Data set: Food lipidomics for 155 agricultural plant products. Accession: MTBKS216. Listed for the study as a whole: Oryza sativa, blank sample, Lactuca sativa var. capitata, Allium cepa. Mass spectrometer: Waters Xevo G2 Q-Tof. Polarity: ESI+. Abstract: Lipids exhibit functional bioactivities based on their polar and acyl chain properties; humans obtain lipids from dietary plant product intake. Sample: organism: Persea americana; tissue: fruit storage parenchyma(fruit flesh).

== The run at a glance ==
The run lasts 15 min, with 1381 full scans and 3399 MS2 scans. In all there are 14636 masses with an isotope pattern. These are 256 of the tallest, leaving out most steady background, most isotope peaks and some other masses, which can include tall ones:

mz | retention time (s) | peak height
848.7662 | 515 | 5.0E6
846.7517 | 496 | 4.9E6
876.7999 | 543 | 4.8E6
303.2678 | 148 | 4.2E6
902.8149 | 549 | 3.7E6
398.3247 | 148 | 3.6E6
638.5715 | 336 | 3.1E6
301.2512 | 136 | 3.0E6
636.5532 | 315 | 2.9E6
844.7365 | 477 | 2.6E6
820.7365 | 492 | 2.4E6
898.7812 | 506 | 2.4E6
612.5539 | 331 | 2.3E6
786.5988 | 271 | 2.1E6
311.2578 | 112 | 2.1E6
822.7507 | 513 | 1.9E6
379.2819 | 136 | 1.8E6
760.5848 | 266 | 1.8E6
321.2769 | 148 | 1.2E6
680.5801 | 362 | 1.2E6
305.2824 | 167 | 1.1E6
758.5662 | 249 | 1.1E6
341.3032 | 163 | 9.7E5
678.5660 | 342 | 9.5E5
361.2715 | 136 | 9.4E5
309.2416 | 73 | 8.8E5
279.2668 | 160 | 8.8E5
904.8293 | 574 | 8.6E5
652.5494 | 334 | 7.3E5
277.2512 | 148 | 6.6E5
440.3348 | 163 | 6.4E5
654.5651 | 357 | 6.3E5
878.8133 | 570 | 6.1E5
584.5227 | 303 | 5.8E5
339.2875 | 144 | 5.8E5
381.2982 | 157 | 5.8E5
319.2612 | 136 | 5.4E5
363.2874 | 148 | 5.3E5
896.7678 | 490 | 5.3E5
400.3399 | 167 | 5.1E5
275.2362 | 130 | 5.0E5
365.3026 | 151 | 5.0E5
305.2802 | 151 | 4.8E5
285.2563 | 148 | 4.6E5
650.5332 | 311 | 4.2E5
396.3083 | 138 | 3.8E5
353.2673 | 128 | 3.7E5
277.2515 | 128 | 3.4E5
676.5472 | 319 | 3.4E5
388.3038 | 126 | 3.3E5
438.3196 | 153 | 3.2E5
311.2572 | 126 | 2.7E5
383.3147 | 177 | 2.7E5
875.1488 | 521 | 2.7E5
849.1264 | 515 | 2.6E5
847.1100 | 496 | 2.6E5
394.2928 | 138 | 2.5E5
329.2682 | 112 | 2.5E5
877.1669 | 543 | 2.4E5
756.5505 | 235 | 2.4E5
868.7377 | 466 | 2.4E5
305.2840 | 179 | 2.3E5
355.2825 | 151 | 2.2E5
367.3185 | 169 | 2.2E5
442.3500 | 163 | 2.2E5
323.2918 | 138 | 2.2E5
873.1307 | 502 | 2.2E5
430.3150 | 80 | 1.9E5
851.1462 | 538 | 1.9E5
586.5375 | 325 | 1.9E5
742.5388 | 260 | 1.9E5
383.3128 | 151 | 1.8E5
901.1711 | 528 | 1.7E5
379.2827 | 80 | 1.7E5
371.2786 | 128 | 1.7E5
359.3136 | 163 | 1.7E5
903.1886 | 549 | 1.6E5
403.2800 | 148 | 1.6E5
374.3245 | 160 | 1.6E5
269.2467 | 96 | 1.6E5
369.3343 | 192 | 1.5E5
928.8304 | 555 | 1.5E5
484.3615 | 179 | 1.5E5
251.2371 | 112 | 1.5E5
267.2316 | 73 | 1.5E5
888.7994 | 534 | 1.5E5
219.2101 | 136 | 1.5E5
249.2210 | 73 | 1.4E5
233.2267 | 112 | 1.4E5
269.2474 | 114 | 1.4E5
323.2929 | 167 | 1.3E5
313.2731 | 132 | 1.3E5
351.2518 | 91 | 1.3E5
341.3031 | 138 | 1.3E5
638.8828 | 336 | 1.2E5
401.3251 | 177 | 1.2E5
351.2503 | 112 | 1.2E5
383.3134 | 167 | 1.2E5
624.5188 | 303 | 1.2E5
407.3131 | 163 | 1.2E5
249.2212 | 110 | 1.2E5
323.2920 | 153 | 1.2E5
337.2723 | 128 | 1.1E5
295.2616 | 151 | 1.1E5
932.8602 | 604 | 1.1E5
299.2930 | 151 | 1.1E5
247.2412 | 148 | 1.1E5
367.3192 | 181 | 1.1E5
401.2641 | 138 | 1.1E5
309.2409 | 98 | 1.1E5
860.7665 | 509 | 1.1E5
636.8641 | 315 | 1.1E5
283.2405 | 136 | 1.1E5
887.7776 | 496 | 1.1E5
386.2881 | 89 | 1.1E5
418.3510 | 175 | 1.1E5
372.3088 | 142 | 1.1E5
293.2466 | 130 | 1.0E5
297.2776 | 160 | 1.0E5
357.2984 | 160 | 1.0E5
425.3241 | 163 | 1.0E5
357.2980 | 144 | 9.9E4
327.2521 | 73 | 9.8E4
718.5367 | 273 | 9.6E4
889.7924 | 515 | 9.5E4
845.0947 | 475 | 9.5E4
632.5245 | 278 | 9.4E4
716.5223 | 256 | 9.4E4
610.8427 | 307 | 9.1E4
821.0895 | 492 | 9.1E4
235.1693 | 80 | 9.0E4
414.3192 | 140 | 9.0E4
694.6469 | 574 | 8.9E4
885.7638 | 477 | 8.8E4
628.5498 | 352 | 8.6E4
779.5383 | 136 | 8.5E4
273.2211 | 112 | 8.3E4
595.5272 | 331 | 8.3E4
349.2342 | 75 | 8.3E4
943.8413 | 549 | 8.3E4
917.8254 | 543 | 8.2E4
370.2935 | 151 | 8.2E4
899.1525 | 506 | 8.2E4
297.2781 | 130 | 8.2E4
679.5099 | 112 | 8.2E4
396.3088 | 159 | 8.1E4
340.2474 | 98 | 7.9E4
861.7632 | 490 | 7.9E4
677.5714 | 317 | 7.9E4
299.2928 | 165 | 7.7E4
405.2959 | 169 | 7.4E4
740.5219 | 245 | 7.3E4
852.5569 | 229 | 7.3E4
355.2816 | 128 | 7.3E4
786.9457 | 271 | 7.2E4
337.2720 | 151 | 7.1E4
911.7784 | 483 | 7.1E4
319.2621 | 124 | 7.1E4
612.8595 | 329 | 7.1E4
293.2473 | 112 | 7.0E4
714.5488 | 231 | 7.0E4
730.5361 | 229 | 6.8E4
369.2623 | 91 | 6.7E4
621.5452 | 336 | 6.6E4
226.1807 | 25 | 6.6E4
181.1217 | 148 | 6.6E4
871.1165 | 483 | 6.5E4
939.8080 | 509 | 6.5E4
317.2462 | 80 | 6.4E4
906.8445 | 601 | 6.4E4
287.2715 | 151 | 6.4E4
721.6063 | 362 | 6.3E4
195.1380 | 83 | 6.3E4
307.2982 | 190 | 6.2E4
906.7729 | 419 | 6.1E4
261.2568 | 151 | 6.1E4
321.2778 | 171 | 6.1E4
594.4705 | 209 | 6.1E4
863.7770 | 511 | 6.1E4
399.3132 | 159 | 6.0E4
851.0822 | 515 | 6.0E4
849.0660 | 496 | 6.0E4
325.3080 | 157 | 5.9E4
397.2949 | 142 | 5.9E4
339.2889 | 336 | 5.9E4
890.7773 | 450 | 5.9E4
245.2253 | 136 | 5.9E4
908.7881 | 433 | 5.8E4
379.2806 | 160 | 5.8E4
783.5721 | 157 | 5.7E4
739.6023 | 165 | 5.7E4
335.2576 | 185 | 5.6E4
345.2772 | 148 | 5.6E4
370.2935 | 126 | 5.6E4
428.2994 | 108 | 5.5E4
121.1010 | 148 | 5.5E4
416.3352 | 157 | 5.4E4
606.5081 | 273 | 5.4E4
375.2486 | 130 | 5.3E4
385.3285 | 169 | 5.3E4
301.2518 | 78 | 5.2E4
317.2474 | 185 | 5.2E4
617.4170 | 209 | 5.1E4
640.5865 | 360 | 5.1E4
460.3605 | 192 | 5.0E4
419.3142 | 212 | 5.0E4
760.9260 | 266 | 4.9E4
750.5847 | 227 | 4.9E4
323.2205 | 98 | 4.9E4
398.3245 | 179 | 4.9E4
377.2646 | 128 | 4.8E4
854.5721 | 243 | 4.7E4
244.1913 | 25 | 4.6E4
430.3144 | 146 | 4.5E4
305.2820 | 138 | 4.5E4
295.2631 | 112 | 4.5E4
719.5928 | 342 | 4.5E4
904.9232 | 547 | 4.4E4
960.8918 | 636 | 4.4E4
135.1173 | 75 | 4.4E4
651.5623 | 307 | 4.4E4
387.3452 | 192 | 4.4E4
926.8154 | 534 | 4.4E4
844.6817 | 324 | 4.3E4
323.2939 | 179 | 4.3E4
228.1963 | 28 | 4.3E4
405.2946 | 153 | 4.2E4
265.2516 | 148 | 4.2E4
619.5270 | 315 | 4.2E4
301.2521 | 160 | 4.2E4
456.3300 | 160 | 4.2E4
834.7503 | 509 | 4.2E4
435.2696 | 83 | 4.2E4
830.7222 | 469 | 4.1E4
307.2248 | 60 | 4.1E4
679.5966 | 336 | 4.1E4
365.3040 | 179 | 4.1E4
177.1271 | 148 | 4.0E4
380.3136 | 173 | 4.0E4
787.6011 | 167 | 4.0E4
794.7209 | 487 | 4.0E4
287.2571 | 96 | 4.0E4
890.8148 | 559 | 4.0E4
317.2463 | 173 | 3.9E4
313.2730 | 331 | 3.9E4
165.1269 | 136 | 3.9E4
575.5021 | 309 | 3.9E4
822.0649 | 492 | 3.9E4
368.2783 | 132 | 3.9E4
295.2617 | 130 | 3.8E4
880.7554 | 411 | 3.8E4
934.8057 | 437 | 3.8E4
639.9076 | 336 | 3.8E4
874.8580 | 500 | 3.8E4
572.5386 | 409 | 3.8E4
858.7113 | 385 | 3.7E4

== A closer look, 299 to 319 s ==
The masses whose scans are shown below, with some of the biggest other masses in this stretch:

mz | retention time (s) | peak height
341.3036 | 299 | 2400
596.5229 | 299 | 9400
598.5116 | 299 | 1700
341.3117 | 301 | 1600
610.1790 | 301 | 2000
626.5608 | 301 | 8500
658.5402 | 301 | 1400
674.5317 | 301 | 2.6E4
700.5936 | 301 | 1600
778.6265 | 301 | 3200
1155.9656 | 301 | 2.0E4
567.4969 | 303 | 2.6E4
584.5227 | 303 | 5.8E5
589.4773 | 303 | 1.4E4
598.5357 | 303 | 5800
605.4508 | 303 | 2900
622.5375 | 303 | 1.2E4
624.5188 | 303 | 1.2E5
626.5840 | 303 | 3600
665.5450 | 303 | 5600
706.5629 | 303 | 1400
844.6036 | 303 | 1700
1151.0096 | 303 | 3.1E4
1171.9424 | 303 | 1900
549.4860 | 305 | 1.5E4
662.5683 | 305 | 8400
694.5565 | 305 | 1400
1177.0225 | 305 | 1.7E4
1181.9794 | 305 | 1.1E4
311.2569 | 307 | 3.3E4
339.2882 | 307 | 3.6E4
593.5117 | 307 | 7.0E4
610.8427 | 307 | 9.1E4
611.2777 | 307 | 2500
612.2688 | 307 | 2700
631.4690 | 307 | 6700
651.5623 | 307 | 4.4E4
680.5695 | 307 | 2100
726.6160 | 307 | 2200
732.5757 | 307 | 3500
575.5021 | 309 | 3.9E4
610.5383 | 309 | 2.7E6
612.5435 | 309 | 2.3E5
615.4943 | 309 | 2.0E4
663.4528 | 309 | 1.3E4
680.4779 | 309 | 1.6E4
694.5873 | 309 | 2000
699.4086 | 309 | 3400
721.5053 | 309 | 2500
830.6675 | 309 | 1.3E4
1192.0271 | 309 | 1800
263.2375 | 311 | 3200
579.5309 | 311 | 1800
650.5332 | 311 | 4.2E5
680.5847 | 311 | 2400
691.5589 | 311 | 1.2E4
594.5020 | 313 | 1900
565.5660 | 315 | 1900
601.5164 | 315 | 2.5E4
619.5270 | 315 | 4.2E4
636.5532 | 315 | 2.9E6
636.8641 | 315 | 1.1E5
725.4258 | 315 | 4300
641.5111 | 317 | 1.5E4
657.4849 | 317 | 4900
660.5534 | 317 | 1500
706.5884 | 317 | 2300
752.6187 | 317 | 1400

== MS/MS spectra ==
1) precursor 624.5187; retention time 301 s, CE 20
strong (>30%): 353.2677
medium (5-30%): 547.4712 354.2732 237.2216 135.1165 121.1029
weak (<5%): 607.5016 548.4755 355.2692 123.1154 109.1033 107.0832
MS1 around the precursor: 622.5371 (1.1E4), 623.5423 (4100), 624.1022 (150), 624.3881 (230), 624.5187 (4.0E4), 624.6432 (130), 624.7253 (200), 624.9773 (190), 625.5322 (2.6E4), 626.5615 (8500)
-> Ion formula probably C37H70NO6+.
Fragment ions:
  m/z 237.2216 C16H29O+
  m/z 353.2677 C21H37O4+
  m/z 547.4712 C35H63O4+ (loss of C2H7NO2)

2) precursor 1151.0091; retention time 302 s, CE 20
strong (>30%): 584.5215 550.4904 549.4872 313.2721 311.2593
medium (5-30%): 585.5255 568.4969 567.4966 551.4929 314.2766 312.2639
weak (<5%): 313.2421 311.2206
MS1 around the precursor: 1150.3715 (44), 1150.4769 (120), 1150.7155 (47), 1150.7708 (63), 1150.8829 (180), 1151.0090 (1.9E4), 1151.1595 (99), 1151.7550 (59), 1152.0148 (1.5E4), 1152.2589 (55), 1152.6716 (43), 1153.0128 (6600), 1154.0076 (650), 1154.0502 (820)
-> The ion is C70H136NO10+. Another ion of the same compound would help confirm this. Some main peaks are unassigned, so the spectrum may be mixed.

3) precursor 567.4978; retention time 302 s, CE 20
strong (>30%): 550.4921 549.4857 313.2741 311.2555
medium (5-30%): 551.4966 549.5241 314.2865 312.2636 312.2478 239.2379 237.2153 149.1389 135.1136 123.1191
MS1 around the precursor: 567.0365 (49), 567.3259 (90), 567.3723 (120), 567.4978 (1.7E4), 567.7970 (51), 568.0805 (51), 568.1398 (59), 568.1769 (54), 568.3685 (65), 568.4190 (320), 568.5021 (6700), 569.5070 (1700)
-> The ion is C35H67O5+. Another ion of the same compound would help confirm this.

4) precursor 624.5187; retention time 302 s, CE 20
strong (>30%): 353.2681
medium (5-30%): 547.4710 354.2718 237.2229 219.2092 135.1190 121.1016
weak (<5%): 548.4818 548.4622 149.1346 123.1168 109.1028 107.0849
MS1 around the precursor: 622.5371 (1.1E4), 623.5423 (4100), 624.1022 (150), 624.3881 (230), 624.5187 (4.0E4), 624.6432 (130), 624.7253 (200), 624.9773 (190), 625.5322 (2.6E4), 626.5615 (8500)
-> Ion formula probably C37H70NO6+.
Fragment ions:
  m/z 237.2229 C16H29O+
  m/z 353.2681 C21H37O4+
  m/z 547.4710 C35H63O4+ (loss of C2H7NO2)

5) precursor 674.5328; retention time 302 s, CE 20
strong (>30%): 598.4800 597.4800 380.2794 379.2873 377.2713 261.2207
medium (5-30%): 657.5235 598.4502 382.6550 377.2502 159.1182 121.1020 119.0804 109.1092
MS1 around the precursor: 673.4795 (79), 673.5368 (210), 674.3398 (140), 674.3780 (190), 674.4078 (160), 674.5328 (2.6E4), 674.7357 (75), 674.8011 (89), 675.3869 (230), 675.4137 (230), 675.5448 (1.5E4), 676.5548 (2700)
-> No formula scored well. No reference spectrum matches.

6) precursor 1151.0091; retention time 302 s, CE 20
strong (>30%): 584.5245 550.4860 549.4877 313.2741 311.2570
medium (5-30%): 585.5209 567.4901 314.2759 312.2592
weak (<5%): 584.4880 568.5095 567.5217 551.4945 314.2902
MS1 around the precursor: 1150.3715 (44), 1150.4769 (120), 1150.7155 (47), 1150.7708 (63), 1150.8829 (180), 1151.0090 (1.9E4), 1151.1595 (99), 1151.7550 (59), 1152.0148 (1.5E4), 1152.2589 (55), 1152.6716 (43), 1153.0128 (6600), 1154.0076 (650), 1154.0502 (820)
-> Elutes with scan 3, and the two masses fit one molecule, C35H66O5, as [M+H]+ there and [2M+NH4]+ here. That would make the ion C70H136NO10+.

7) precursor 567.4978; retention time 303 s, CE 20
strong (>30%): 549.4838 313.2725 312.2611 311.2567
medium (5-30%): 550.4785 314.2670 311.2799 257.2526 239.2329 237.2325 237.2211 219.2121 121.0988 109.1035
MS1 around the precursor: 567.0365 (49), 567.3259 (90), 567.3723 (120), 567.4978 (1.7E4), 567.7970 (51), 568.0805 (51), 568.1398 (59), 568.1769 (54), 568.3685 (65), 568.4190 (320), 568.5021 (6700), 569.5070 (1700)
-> Ion formula probably C35H67O5+.
Fragment ions:
  m/z 219.2121 C16H27+
  m/z 237.2211 C16H29O+
  m/z 311.2567 C19H35O3+
  m/z 313.2725 C19H37O3+

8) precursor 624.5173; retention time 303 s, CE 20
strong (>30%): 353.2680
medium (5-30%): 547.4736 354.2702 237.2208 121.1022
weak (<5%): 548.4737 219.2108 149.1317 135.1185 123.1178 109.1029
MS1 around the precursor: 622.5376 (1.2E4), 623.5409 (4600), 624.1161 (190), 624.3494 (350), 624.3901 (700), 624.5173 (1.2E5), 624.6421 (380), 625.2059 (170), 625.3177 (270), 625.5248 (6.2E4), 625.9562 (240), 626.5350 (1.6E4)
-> Ion formula probably C37H70NO6+.
Fragment ions:
  m/z 237.2208 C16H29O+
  m/z 353.2680 C21H37O4+
  m/z 547.4736 C35H63O4+ (loss of C2H7NO2)

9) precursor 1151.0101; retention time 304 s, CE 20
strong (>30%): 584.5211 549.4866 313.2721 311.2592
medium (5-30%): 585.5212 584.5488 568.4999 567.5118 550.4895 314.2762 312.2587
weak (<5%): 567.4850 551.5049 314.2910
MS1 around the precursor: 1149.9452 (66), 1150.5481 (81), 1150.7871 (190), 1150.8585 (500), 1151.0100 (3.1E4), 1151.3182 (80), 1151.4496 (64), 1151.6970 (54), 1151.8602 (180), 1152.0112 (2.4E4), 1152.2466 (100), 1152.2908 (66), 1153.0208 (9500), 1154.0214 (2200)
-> Elutes with scan 3, and together they fit one molecule, C35H66O5, as [M+H]+ there and [2M+NH4]+ here. The ion is then C70H136NO10+.

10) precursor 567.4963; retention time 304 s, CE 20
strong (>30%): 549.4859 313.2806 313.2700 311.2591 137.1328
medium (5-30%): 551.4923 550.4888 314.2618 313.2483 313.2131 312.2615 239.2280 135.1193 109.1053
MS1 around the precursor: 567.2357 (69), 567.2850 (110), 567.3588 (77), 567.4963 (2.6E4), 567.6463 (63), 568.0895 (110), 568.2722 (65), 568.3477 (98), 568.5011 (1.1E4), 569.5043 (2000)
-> The ion is C35H67O5+. Another ion of the same compound would help confirm this. Some main peaks are unassigned, so the spectrum may be mixed.

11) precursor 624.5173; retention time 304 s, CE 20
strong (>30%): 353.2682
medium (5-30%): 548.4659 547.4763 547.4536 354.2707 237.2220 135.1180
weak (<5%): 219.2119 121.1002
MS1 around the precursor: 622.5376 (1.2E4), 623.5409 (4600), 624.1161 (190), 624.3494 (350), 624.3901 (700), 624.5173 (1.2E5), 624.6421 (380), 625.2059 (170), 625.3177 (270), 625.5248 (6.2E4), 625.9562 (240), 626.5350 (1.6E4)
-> Ion formula probably C37H70NO6+.
Fragment ions:
  m/z 237.2220 C16H29O+
  m/z 353.2682 C21H37O4+
  m/z 548.4659 C34H62NO4+ (loss of C3H8O2)

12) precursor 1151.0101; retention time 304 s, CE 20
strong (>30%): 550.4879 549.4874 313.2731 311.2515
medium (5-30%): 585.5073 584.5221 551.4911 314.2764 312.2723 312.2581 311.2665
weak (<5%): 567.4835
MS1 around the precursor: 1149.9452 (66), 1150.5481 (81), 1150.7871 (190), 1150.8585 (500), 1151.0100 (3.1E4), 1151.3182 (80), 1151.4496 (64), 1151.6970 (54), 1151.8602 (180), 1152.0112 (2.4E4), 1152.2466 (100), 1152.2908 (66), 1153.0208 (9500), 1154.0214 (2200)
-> Appears at about the same time as scan 3, and the two masses fit one molecule, C35H66O5, as [M+H]+ there and [2M+NH4]+ here. The ion is then C70H136NO10+.

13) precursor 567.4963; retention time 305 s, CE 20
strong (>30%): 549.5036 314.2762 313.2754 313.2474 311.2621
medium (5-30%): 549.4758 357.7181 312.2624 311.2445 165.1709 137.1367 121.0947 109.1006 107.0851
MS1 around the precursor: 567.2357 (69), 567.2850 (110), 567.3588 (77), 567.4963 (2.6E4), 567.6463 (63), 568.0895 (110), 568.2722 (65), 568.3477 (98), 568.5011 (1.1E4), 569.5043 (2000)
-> The ion is C35H67O5+. Some main peaks are unassigned, so the spectrum may be mixed.

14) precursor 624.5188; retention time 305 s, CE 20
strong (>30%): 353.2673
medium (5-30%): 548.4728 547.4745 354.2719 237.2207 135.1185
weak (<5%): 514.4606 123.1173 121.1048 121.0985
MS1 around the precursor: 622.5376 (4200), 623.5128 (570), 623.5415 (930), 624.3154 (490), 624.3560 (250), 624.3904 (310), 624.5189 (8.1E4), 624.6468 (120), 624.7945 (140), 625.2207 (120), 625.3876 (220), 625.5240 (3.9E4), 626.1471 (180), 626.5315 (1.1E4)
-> Ion formula probably C37H70NO6+.
Fragment ions:
  m/z 237.2207 C16H29O+
  m/z 353.2673 C21H37O4+
  m/z 547.4745 C35H63O4+ (loss of C2H7NO2)

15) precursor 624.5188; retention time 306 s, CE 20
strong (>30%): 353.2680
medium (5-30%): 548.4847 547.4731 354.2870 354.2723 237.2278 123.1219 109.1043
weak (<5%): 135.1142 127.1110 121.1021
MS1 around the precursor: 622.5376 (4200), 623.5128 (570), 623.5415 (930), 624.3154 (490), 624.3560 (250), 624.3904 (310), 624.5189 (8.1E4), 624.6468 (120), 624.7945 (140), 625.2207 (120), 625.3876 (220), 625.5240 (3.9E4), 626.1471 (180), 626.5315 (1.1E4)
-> Ion formula probably C37H70NO6+.
Fragment ions:
  m/z 353.2680 C21H37O4+
  m/z 547.4731 C35H63O4+ (loss of C2H7NO2)

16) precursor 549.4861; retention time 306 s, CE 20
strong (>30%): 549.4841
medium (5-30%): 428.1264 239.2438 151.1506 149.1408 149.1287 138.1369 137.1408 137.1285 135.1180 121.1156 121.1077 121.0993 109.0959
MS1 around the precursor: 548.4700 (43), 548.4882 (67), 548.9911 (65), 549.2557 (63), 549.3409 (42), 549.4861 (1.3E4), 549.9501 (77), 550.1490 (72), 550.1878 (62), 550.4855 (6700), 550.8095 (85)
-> Elutes with scan 3, which has this ion among its fragments, so it may be a piece broken off in the ion source. Going by this scan only: Ion formula probably C35H65O4+.

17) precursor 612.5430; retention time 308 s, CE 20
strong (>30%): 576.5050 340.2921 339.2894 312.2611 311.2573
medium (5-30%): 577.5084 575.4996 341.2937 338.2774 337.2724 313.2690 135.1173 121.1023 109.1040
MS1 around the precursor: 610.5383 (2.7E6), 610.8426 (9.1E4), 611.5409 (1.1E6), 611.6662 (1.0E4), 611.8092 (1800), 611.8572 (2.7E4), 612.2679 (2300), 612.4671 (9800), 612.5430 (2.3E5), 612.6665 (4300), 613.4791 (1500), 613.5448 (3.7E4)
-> Ion formula probably C37H72NO5+. What was isolated is the M+2 isotope of that ion.

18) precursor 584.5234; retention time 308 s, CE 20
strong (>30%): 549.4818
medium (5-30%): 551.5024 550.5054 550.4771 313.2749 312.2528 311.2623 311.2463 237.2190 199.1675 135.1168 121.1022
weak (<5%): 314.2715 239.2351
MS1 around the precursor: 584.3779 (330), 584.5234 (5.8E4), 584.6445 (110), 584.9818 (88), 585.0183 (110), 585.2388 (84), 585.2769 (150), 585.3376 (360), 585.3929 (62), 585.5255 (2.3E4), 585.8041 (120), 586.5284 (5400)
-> Comes out with scan 3, and the two masses fit one molecule, C35H66O5, as [M+H]+ there and [M+NH4]+ here. So this ion is probably C35H70NO5+.

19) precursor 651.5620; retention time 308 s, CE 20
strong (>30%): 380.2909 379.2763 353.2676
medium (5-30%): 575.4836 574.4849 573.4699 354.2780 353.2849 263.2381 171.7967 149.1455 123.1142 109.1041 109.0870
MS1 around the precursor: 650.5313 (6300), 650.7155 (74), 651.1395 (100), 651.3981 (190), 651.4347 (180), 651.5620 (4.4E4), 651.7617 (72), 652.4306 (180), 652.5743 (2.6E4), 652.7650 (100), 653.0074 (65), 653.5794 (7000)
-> No formula scored well. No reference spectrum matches.

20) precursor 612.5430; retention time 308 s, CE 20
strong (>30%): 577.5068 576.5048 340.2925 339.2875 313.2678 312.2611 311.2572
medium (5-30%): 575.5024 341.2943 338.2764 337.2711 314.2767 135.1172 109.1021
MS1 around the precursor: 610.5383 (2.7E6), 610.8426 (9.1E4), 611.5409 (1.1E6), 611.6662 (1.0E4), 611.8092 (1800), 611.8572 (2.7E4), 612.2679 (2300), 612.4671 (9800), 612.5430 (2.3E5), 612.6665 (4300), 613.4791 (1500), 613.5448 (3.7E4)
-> Ion formula probably C37H72NO5+. What was isolated is the M+2 isotope of that ion.

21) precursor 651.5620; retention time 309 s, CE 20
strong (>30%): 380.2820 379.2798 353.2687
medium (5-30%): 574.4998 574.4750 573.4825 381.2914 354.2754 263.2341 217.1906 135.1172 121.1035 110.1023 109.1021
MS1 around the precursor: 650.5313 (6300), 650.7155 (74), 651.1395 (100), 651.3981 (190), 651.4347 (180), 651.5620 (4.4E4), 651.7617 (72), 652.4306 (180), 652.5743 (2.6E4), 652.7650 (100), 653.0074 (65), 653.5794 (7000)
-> Small ions: 109.1021 C8H13+. No formula scored well. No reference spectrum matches.

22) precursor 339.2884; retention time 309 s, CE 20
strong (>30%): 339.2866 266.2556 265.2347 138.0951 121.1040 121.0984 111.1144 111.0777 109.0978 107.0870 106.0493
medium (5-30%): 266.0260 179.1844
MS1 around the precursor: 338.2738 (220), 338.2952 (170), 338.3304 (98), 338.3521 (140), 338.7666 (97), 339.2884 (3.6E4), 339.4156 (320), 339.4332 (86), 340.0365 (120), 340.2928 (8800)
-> Ion formula probably C21H39O3+. Possibly formed in the source. Some main peaks are unassigned, so the spectrum may be mixed.

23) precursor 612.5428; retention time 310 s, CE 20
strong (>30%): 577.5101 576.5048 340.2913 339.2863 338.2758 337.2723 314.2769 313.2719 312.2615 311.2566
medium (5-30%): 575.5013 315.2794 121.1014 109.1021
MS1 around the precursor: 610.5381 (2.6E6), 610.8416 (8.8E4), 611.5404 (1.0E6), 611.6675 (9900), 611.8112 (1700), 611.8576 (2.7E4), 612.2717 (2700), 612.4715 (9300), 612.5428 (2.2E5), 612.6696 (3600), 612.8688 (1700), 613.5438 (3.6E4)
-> Ion formula probably C37H72NO5+. What was isolated is the M+2 isotope of that ion.

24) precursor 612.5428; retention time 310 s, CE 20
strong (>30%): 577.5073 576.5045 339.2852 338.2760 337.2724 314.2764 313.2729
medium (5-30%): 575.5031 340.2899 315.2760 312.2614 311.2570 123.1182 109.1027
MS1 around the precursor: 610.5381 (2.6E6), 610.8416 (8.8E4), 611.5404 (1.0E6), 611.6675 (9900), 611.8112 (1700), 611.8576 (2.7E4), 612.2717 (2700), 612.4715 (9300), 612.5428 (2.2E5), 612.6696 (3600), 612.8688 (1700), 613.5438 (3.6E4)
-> Ion formula probably C37H72NO5+. What was isolated is the M+2 isotope of that ion.

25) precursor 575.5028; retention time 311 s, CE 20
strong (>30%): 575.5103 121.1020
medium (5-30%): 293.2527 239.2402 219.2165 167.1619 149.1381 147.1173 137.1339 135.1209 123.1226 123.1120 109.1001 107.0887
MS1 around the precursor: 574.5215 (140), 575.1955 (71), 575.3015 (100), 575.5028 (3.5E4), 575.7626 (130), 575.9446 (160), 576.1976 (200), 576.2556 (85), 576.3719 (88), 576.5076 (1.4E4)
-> Small ions: 147.1173 C11H15+. No formula scored well. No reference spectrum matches.

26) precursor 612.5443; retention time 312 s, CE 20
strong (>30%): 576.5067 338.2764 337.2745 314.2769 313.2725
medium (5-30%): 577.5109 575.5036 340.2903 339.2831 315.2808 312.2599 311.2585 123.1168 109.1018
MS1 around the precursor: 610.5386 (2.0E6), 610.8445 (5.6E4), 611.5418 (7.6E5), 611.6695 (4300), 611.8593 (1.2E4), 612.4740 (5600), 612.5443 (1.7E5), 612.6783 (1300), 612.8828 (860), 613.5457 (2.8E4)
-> The ion is C37H72NO5+. What was isolated is the M+2 isotope of that ion.

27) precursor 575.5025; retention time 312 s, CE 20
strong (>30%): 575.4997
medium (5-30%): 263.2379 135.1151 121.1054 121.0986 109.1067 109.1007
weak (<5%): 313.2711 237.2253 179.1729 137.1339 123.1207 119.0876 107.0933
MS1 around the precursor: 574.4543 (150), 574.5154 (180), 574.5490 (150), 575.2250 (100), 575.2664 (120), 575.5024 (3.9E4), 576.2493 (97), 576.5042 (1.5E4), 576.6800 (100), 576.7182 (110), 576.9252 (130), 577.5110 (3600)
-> Ion formula probably C37H67O4+.

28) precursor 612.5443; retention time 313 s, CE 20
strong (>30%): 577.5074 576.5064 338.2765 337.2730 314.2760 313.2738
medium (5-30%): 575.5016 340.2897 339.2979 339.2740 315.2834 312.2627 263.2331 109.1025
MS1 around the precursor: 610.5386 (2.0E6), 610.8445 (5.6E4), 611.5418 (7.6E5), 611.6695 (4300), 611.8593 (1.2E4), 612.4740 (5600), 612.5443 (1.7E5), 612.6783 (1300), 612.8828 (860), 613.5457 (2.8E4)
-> Ion formula probably C37H72NO5+. What was isolated is the M+2 isotope of that ion.

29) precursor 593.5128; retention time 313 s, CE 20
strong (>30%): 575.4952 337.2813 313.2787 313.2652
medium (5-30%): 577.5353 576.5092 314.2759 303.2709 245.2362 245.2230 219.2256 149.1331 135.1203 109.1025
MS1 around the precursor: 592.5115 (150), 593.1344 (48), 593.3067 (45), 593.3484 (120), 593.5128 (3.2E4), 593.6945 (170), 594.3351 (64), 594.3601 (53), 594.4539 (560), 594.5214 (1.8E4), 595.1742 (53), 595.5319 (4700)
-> Ion formula probably C37H69O5+. Some main peaks are unassigned, so the spectrum may be mixed.

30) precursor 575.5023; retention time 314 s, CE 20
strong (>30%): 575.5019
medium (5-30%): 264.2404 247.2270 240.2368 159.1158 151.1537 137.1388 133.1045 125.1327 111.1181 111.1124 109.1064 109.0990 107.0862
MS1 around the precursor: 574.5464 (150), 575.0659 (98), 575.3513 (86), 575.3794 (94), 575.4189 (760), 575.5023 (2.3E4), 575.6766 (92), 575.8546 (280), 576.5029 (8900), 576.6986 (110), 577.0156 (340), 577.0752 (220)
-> Ion formula probably C37H67O4+. Another ion of the same compound would help confirm this.

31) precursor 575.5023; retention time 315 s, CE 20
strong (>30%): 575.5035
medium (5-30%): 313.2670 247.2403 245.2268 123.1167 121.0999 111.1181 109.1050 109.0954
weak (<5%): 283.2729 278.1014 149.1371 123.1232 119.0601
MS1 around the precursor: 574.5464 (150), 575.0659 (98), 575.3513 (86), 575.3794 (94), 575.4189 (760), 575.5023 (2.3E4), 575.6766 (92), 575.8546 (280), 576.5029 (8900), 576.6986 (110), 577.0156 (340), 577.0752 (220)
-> Ion formula probably C37H67O4+.

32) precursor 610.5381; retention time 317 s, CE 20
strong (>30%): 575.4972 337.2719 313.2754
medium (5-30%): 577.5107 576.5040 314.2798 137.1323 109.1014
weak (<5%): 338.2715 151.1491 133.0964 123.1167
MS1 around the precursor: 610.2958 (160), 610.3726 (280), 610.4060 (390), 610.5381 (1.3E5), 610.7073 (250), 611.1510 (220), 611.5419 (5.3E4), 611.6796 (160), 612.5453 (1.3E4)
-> Elutes with scan 29, and the two masses fit one molecule, C37H68O5, as [M+H]+ there and [M+NH4]+ here. That would make the ion C37H72NO5+.

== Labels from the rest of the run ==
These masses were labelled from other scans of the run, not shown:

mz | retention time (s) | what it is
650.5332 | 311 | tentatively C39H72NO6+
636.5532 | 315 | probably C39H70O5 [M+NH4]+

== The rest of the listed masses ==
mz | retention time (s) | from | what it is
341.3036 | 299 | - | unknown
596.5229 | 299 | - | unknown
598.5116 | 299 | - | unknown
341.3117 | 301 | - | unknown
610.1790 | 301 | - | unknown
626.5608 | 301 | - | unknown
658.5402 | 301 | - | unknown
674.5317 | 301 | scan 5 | unknown
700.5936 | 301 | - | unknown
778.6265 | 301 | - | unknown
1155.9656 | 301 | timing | probably [2M+Na]+ of the molecule that gives 584.5227 (C35H66O5)
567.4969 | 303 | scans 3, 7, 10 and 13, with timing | probably [M+H]+ of the molecule that gives 584.5227 (C35H66O5)
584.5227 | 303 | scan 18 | probably C35H70NO5+, which with 567.4969, 589.4773, 605.4508, 1155.9656, 1151.0096 and 1171.9424 fits [M+NH4]+ of C35H66O5
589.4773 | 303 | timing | probably [M+Na]+ of the molecule that gives 584.5227 (C35H66O5)
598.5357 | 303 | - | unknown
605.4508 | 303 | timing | probably [M+K]+ of the molecule that gives 584.5227 (C35H66O5)
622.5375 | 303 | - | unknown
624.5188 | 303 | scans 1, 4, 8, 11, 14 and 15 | tentatively C37H70NO6+
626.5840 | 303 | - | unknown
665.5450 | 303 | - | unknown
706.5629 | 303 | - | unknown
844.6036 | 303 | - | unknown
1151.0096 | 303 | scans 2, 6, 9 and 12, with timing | probably [2M+NH4]+ of the molecule that gives 584.5227 (C35H66O5)
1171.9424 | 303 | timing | probably [2M+K]+ of the molecule that gives 584.5227 (C35H66O5)
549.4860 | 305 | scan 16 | tentatively C35H65O4+
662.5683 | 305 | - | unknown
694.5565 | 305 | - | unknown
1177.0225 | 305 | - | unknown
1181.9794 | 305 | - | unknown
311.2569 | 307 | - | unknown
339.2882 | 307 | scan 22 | tentatively C21H39O3+ (the spectrum may be mixed)
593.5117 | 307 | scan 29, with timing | probably [M+H]+ of the molecule that gives 610.5383 (C37H68O5)
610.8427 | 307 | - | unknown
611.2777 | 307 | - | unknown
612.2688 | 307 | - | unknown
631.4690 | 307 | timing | probably [M+K]+ of the molecule that gives 610.5383 (C37H68O5)
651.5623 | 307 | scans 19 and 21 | unknown
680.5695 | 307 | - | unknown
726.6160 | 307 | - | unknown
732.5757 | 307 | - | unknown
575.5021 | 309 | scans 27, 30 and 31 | tentatively C37H67O4+
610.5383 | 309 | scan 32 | probably C37H72NO5+, which with 593.5117, 615.4943 and 631.4690 fits [M+NH4]+ of C37H68O5
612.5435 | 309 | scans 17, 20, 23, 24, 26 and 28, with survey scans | probably an isotope peak of 610.5383
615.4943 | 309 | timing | probably [M+Na]+ of the molecule that gives 610.5383 (C37H68O5)
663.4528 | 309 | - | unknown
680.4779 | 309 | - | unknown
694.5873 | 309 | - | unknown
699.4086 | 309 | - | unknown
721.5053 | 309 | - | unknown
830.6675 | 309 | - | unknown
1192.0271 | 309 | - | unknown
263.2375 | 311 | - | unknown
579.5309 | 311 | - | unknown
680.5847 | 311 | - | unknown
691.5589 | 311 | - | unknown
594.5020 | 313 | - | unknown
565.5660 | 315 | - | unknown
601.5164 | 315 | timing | probably [M+H-H2O]+ of the molecule that gives 636.5532 (C39H70O5)
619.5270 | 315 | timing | probably [M+H]+ of the molecule that gives 636.5532 (C39H70O5)
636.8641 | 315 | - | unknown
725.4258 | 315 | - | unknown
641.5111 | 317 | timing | probably [M+Na]+ of the molecule that gives 636.5532 (C39H70O5)
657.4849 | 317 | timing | probably [M+K]+ of the molecule that gives 636.5532 (C39H70O5)
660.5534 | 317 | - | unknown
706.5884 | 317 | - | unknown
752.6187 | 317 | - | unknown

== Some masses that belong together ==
- At 303 s, 7 masses probably come from one molecule, C35H66O5: 584.5227 [M+NH4]+, 567.4969 [M+H]+, 589.4773 [M+Na]+, 605.4508 [M+K]+, 1155.9656 [2M+Na]+, 1151.0096 [2M+NH4]+ and 1171.9424 [2M+K]+.
- At 309 s, 4 masses probably come from one molecule, C37H68O5: 610.5383 [M+NH4]+, 593.5117 [M+H]+, 615.4943 [M+Na]+ and 631.4690 [M+K]+.
- At 315 s, 5 masses probably come from one molecule, C39H70O5: 636.5532 [M+NH4]+, 619.5270 [M+H]+, 641.5111 [M+Na]+, 657.4849 [M+K]+ and 601.5164 [M+H-H2O]+.